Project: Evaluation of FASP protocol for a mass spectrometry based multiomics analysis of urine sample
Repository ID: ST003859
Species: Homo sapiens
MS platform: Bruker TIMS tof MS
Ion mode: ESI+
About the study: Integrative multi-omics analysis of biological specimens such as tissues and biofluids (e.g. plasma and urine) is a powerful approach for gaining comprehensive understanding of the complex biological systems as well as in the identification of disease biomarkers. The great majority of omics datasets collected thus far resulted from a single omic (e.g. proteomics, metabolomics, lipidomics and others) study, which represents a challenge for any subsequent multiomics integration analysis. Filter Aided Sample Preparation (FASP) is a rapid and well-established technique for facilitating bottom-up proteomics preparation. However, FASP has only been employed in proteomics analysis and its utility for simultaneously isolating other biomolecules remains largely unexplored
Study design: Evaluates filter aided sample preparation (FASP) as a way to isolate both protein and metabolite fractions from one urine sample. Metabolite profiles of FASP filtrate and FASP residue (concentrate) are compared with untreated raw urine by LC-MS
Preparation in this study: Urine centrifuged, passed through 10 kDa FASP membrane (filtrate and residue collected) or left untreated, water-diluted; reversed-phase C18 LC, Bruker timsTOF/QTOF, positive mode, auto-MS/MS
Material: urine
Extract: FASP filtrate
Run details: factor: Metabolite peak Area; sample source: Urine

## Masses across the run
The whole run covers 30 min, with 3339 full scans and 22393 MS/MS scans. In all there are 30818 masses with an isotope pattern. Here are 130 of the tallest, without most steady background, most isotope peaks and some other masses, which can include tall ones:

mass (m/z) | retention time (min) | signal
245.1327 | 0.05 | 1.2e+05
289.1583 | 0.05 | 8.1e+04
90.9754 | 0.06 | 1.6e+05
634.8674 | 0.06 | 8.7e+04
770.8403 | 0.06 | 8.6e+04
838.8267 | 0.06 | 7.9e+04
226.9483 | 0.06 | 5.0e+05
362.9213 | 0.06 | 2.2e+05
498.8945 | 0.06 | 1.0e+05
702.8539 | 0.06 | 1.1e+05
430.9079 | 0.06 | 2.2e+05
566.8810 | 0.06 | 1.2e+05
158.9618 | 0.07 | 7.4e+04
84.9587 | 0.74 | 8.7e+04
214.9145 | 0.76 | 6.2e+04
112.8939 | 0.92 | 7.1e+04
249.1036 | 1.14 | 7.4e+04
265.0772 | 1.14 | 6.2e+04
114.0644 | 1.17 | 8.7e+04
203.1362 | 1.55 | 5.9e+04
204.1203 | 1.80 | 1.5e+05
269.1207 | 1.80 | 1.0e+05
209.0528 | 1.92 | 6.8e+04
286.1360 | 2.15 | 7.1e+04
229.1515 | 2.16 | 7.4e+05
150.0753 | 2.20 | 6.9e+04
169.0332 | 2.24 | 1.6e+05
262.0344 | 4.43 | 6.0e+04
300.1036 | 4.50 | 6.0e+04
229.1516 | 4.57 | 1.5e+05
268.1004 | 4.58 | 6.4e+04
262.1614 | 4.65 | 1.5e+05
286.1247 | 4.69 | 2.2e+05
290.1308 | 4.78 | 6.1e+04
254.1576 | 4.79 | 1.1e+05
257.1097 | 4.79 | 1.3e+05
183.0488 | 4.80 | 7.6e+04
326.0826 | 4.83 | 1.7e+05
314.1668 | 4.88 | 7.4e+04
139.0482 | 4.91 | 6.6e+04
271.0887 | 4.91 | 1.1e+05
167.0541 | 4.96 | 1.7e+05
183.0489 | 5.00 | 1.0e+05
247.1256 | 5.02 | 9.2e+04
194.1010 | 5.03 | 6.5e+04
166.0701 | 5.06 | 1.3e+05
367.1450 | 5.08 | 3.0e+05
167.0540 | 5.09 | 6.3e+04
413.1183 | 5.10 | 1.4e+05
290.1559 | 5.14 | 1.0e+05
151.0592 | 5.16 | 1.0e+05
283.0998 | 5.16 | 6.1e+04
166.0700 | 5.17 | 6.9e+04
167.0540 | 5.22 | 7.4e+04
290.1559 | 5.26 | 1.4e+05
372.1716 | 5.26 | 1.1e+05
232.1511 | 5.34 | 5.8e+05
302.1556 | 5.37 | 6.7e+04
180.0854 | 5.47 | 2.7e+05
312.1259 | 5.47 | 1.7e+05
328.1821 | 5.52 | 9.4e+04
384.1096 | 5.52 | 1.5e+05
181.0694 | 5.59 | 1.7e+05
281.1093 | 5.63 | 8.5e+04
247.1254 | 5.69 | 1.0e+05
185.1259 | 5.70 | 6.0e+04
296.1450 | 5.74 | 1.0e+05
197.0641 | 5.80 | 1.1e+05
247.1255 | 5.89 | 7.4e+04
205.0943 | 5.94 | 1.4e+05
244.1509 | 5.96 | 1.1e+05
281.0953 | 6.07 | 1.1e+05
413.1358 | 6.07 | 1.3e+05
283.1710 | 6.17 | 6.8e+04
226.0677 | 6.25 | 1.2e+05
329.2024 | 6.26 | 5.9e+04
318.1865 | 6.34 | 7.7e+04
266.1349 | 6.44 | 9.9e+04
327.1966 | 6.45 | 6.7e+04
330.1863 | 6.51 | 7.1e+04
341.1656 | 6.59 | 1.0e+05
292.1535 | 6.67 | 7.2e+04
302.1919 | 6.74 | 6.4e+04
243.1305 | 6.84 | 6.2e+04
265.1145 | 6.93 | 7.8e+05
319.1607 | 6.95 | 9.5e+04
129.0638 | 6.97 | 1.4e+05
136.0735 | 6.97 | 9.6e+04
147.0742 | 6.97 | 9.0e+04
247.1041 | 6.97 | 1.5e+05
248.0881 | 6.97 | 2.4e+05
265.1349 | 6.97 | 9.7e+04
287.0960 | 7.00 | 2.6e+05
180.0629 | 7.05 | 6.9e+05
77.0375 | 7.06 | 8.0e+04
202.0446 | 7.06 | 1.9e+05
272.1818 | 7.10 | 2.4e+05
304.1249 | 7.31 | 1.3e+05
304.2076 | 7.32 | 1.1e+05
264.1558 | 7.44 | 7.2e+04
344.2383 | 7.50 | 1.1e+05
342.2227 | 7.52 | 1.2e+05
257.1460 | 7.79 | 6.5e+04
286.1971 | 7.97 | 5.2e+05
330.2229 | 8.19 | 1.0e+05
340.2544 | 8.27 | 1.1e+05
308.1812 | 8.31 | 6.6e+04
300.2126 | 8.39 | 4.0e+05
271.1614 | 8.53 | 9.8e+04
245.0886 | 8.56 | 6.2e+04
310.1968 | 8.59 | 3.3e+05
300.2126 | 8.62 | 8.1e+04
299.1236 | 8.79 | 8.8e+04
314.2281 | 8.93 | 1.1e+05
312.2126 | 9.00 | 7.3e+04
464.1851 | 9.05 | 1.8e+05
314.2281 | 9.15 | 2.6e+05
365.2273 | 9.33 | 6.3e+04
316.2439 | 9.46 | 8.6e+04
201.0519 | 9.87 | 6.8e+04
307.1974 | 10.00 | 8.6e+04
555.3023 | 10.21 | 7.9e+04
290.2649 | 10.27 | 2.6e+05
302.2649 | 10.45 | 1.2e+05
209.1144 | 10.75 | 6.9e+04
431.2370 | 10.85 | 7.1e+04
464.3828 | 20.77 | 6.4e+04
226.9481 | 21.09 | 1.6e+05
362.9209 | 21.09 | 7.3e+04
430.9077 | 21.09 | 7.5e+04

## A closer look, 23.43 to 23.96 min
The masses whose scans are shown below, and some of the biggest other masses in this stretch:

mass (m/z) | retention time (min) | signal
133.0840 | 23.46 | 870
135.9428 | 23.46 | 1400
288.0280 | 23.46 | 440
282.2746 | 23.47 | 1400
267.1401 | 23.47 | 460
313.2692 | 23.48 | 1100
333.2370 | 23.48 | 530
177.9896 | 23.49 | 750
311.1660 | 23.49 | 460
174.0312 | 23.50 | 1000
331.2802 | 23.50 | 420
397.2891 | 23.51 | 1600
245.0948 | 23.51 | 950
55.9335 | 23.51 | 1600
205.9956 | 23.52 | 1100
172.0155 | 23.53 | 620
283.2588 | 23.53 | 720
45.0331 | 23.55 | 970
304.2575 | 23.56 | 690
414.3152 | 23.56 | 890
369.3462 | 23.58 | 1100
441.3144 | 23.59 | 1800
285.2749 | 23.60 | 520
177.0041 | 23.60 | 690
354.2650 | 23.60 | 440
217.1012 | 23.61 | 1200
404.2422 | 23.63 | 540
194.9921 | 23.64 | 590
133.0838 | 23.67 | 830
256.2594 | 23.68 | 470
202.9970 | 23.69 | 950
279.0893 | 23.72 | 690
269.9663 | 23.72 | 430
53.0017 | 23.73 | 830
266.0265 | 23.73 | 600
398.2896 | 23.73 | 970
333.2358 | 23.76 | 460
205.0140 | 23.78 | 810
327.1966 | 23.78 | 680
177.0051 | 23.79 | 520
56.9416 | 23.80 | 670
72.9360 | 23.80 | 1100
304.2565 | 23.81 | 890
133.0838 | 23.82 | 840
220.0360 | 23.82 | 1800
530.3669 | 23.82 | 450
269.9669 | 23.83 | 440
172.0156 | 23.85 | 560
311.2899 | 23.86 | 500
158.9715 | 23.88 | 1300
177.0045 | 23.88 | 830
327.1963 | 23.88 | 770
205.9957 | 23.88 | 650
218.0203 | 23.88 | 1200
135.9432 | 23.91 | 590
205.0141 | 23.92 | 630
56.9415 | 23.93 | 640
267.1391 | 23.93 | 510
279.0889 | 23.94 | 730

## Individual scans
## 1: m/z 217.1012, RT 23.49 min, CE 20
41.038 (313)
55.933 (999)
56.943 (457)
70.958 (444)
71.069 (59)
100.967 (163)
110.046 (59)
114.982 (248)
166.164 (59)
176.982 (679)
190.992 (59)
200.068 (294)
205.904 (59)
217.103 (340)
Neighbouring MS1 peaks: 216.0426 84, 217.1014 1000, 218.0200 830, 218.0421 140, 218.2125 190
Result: Reads as inorganic or metal-containing ion. A better scan would help confirm this.

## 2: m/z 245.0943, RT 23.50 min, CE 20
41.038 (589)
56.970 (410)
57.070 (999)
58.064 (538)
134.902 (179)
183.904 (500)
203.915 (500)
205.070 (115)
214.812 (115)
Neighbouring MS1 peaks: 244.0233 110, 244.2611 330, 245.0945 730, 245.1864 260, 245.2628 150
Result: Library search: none. No confident formula. Fragments with one fitting formula: 58.064 C3H8N+, 57.070 C4H9+, 41.038 C3H5+.

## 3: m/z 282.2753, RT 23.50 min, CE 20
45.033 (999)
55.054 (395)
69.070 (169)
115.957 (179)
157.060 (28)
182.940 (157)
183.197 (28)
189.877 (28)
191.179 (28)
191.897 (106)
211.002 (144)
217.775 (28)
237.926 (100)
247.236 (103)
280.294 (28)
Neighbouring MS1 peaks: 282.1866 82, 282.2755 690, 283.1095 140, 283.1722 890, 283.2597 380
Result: Best ion formula, uncertain: C18H36NO+. A better scan would help confirm this.
Peak formulas, by exact mass: m/z 45.033 C2H5O+; m/z 55.054 C4H7+; m/z 69.070 C5H9+

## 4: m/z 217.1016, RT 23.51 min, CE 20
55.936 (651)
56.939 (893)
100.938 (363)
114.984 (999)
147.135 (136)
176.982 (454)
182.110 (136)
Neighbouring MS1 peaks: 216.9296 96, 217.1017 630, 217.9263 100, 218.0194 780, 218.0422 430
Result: Reads as inorganic or metal-containing ion. A better scan would help confirm this.

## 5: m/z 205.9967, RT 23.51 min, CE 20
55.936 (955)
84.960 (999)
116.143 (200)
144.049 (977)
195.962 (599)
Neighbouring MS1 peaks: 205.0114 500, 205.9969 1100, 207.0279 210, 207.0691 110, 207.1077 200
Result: Reads as inorganic or metal-containing ion.

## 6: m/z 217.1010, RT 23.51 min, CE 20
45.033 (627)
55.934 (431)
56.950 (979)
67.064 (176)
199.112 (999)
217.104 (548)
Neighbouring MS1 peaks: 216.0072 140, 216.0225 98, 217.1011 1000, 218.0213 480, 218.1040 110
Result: Reads as inorganic or metal-containing ion. A better scan would help confirm this.

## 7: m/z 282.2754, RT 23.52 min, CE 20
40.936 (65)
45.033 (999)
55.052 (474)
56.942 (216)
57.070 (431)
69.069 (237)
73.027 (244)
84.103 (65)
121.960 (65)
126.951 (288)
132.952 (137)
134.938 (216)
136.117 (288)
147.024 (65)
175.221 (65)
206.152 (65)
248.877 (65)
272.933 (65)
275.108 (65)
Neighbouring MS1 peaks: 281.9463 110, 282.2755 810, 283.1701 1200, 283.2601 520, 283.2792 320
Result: Best ion formula, uncertain: C18H36NO+. A better scan would help confirm this.

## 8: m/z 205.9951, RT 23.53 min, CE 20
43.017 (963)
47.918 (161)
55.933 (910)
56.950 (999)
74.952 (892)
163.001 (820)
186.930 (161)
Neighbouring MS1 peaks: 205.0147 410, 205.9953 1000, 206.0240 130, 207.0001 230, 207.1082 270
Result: Reads as inorganic or metal-containing ion.

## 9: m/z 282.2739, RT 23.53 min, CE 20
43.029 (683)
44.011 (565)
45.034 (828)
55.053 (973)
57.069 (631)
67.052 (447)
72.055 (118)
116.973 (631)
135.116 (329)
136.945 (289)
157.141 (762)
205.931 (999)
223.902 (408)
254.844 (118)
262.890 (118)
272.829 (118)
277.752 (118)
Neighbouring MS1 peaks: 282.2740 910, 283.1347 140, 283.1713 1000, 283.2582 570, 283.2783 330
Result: Best ion formula, uncertain: C18H36NO+. A better scan would help confirm this. Much of the strong signal is not assigned to this ion.

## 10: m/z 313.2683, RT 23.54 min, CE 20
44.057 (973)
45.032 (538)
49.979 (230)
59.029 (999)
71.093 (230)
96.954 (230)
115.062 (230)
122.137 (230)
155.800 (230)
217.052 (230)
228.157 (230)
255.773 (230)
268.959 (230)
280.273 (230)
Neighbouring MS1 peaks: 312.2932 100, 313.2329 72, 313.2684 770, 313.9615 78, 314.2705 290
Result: Best ion formula, uncertain: C19H37O3+. A better scan would help confirm this. Much of the strong signal is not assigned to this ion.

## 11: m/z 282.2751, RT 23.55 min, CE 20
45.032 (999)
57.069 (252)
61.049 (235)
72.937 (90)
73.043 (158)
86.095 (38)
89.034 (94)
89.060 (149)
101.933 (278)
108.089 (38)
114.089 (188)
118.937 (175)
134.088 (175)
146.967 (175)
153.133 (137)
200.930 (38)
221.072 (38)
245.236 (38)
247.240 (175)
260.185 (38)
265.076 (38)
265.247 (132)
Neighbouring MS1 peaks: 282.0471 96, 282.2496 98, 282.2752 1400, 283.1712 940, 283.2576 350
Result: Best ion formula, uncertain: C18H36NO+. A better scan would help confirm this.
Peak formulas, by exact mass: m/z 45.032 C2H5O+; m/z 57.069 C4H9+; m/z 114.089 C6H12NO+; m/z 247.240 C18H31+ (loss of H2O + NH3)

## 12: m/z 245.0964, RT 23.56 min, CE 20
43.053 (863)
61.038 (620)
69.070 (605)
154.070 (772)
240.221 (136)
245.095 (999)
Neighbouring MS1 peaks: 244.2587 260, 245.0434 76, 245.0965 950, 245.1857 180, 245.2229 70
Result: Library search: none. Formula candidates: C6H17N2O8+ 0.13. Fragments with one fitting formula: 69.070 C5H9+, 43.053 C3H7+.

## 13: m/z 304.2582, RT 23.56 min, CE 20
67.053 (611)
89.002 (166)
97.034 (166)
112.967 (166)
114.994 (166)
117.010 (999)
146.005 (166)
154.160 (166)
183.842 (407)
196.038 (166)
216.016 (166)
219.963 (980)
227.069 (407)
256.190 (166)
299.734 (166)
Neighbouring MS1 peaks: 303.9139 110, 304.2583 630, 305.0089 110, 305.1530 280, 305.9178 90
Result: Best ion formula, uncertain: C18H35NNaO+. This ion alone may not settle the call. Much of the strong signal is not assigned to this ion.

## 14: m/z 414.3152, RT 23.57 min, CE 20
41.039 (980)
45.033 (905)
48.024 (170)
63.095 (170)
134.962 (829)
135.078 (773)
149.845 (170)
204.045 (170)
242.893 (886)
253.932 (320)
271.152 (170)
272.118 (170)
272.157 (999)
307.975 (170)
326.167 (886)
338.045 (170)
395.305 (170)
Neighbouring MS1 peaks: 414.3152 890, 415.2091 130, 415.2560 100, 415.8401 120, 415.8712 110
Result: Best ion formula, uncertain: C23H44NO5+. This ion alone may not settle the call.

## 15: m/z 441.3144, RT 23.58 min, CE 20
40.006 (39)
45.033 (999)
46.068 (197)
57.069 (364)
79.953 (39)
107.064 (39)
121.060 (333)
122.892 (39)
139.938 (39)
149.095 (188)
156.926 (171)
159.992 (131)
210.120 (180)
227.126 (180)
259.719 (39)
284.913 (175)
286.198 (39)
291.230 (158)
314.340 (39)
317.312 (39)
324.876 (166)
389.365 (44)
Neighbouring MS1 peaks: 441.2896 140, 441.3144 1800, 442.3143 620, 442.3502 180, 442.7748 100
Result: [M+H]+ of C25H44O6; best candidate, uncertain: CCCCCCCCCc1ccc(OCCOCCOCCOCCOCCO)cc1. A better scan would help confirm this.
Candidates for C25H44O6 [M+H]+, with the chance of each: 0.66 CCCCCCCCCc1ccc(OCCOCCOCCOCCOCCO)cc1; 0.34 not listed
Peak formulas, by exact mass: m/z 45.033 C2H5O+; m/z 57.069 C4H9+; m/z 149.095 C10H13O+; m/z 227.126 C12H19O4+; m/z 291.230 C19H31O2+

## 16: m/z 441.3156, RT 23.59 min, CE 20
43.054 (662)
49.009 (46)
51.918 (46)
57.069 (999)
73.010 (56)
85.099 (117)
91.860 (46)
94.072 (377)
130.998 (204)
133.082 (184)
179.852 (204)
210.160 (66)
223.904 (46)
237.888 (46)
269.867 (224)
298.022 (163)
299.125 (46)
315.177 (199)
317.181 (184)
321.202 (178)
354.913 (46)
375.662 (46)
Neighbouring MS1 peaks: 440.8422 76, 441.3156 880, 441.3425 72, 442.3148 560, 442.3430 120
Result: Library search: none. No confident formula. Fragments with one fitting formula: 85.099 C6H13+, 57.069 C4H9+, 43.054 C3H7+.

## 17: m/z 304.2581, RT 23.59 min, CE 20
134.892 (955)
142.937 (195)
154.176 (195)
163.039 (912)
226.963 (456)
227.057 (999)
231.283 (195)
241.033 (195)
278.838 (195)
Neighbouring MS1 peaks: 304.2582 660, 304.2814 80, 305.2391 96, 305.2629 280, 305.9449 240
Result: Best ion formula, uncertain: C18H35NNaO+. This ion alone may not settle the call. Much of the strong signal is not assigned to this ion.

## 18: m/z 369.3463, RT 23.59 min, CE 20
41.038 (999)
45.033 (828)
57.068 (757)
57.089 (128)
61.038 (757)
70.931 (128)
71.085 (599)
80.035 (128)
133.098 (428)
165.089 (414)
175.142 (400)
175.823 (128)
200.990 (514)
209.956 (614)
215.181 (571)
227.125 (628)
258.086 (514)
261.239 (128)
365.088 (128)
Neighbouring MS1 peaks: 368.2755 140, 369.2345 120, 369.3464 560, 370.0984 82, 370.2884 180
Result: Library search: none. Formula candidates: C22H45N2O2+ 0.41. Fragments with one fitting formula: 71.085 C5H11+, 57.068 C4H9+, 45.033 C2H5O+, 41.038 C3H5+.

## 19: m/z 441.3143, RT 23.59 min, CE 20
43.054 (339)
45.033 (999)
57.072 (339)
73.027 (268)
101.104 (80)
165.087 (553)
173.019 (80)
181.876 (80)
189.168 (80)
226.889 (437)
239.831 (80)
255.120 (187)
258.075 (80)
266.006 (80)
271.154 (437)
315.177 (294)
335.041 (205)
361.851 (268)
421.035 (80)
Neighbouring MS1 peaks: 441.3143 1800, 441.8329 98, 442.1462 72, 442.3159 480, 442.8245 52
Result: [M+H]+ of C25H44O6; best candidate, uncertain: CCCCCCCCCc1ccc(OCCOCCOCCOCCOCCO)cc1. A better scan would help confirm this.
Candidates for C25H44O6 [M+H]+, with the chance of each: 0.66 CCCCCCCCCc1ccc(OCCOCCOCCOCCOCCO)cc1; 0.34 not listed
Peak formulas, by exact mass: m/z 43.054 C3H7+; m/z 45.033 C2H5O+; m/z 73.027 C3H5O2+; m/z 255.120 C13H19O5+; m/z 271.154 C14H23O5+; m/z 315.177 C16H27O6+

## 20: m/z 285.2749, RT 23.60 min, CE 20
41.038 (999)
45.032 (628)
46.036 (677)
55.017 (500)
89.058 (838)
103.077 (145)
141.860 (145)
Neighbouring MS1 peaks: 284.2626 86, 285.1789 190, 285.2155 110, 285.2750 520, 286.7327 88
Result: Tentatively stearic acid, CCCCCCCCCCCCCCCCCC(=O)O or a related isomer (C18H36O2, [M+H]+). The spectrum may be mixed.
Peak formulas, by exact mass: m/z 41.038 C3H5+; m/z 45.032 C2H5O+; m/z 55.017 C3H3O+

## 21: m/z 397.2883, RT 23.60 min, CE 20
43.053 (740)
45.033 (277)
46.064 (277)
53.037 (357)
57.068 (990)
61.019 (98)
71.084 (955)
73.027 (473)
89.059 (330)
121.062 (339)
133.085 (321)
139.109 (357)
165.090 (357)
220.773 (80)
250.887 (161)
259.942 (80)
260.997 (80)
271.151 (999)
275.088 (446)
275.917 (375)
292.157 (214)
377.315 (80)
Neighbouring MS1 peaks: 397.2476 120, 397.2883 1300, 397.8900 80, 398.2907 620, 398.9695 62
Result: Best ion formula, uncertain: C23H41O5+. A better scan would help confirm this.
Peak formulas, by exact mass: m/z 43.053 C3H7+; m/z 45.033 C2H5O+; m/z 53.037 C4H5+; m/z 57.068 C4H9+; m/z 71.084 C5H11+; m/z 73.027 C3H5O2+; m/z 165.090 C10H13O2+; m/z 271.151 C14H23O5+

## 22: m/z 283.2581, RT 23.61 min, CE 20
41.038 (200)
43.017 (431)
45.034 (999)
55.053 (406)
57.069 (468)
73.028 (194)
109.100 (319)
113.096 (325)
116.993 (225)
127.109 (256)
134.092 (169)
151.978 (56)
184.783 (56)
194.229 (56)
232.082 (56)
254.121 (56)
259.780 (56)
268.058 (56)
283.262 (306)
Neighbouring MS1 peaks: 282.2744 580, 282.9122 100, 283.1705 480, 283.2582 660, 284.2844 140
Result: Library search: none. Formula candidates: C18H35O2+ 0.35. Fragments with one fitting formula: 73.028 C3H5O2+, 57.069 C4H9+, 55.053 C4H7+, 45.034 C2H5O+, 43.017 C2H3O+, 41.038 C3H5+. The spectrum may be mixed.

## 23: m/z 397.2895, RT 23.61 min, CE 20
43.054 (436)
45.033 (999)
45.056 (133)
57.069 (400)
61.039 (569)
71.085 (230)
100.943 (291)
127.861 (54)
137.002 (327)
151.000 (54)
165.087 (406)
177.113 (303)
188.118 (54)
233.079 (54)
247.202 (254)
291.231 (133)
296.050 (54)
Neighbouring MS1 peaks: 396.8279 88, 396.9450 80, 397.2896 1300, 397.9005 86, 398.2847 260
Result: Best ion formula, uncertain: C23H41O5+. A better scan would help confirm this.
Peak formulas, by exact mass: m/z 43.054 C3H7+; m/z 45.033 C2H5O+; m/z 57.069 C4H9+; m/z 71.085 C5H11+; m/z 247.202 C17H27O+; m/z 291.231 C19H31O2+

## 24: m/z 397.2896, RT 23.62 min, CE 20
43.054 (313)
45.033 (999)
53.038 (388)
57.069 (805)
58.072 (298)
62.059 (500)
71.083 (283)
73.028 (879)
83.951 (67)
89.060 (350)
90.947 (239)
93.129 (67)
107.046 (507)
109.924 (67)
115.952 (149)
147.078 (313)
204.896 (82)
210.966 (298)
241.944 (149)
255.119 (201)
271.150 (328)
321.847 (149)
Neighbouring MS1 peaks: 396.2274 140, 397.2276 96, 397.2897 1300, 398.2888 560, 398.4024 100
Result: Best ion formula, uncertain: C23H41O5+. A better scan would help confirm this.
Peak formulas, by exact mass: m/z 43.054 C3H7+; m/z 45.033 C2H5O+; m/z 53.038 C4H5+; m/z 57.069 C4H9+; m/z 73.028 C3H5O2+; m/z 147.078 C10H11O+; m/z 255.119 C13H19O5+; m/z 271.150 C14H23O5+

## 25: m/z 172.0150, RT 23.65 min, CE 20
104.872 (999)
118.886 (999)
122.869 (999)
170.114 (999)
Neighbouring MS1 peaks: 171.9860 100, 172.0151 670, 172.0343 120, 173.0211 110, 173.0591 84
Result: Reads as inorganic or metal-containing ion.

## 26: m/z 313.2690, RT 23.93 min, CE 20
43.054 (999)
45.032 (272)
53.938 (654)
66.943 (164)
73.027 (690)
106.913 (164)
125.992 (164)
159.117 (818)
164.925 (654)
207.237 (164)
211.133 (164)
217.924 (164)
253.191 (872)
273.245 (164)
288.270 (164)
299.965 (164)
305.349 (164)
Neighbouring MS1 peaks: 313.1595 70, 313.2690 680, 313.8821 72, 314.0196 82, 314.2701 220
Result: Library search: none. No confident formula. Fragments with one fitting formula: 73.027 C3H5O2+, 45.032 C2H5O+, 43.054 C3H7+.

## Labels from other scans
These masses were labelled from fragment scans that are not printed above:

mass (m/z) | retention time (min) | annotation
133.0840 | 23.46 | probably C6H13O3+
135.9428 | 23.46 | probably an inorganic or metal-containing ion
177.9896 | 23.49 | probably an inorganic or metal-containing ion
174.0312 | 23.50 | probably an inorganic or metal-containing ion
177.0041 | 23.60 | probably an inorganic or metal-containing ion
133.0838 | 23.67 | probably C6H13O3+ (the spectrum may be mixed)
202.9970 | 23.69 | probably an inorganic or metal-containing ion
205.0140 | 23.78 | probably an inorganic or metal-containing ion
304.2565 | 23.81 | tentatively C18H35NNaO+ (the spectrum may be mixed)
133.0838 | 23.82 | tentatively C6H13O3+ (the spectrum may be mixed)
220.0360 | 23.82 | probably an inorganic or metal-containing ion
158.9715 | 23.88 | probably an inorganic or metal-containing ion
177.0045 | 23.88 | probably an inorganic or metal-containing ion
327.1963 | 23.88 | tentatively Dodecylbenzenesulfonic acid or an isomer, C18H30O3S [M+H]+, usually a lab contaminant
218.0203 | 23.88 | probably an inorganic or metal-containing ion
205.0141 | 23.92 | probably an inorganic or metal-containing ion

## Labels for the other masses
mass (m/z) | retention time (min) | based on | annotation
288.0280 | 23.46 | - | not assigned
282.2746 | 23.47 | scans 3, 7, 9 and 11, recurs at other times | tentatively C18H36NO+ (perhaps background, or a peak's tail)
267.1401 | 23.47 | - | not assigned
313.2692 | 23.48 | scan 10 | tentatively C19H37O3+ (the spectrum may be mixed)
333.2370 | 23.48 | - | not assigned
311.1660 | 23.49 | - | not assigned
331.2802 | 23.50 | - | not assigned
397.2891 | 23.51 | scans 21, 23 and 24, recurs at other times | tentatively C23H41O5+ (perhaps background, or a peak's tail)
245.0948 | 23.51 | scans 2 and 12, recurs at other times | not assigned (perhaps background, or a peak's tail)
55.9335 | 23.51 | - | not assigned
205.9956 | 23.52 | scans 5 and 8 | probably an inorganic or metal-containing ion
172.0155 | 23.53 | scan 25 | probably an inorganic or metal-containing ion
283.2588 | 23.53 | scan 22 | not assigned
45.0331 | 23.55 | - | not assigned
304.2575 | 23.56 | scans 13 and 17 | tentatively C18H35NNaO+ (the spectrum may be mixed)
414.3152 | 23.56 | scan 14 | tentatively C23H44NO5+
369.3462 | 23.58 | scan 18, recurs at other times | not assigned (perhaps background, or a peak's tail)
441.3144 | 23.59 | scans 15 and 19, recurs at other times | tentatively CCCCCCCCCc1ccc(OCCOCCOCCOCCOCCO)cc1, C25H44O6 [M+H]+, usually a lab contaminant (perhaps background, or a peak's tail)
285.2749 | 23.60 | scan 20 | tentatively stearic acid or an isomer, C18H36O2 [M+H]+ (the spectrum may be mixed)
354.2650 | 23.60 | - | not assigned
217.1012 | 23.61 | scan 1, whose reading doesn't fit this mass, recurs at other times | not assigned (perhaps background, or a peak's tail)
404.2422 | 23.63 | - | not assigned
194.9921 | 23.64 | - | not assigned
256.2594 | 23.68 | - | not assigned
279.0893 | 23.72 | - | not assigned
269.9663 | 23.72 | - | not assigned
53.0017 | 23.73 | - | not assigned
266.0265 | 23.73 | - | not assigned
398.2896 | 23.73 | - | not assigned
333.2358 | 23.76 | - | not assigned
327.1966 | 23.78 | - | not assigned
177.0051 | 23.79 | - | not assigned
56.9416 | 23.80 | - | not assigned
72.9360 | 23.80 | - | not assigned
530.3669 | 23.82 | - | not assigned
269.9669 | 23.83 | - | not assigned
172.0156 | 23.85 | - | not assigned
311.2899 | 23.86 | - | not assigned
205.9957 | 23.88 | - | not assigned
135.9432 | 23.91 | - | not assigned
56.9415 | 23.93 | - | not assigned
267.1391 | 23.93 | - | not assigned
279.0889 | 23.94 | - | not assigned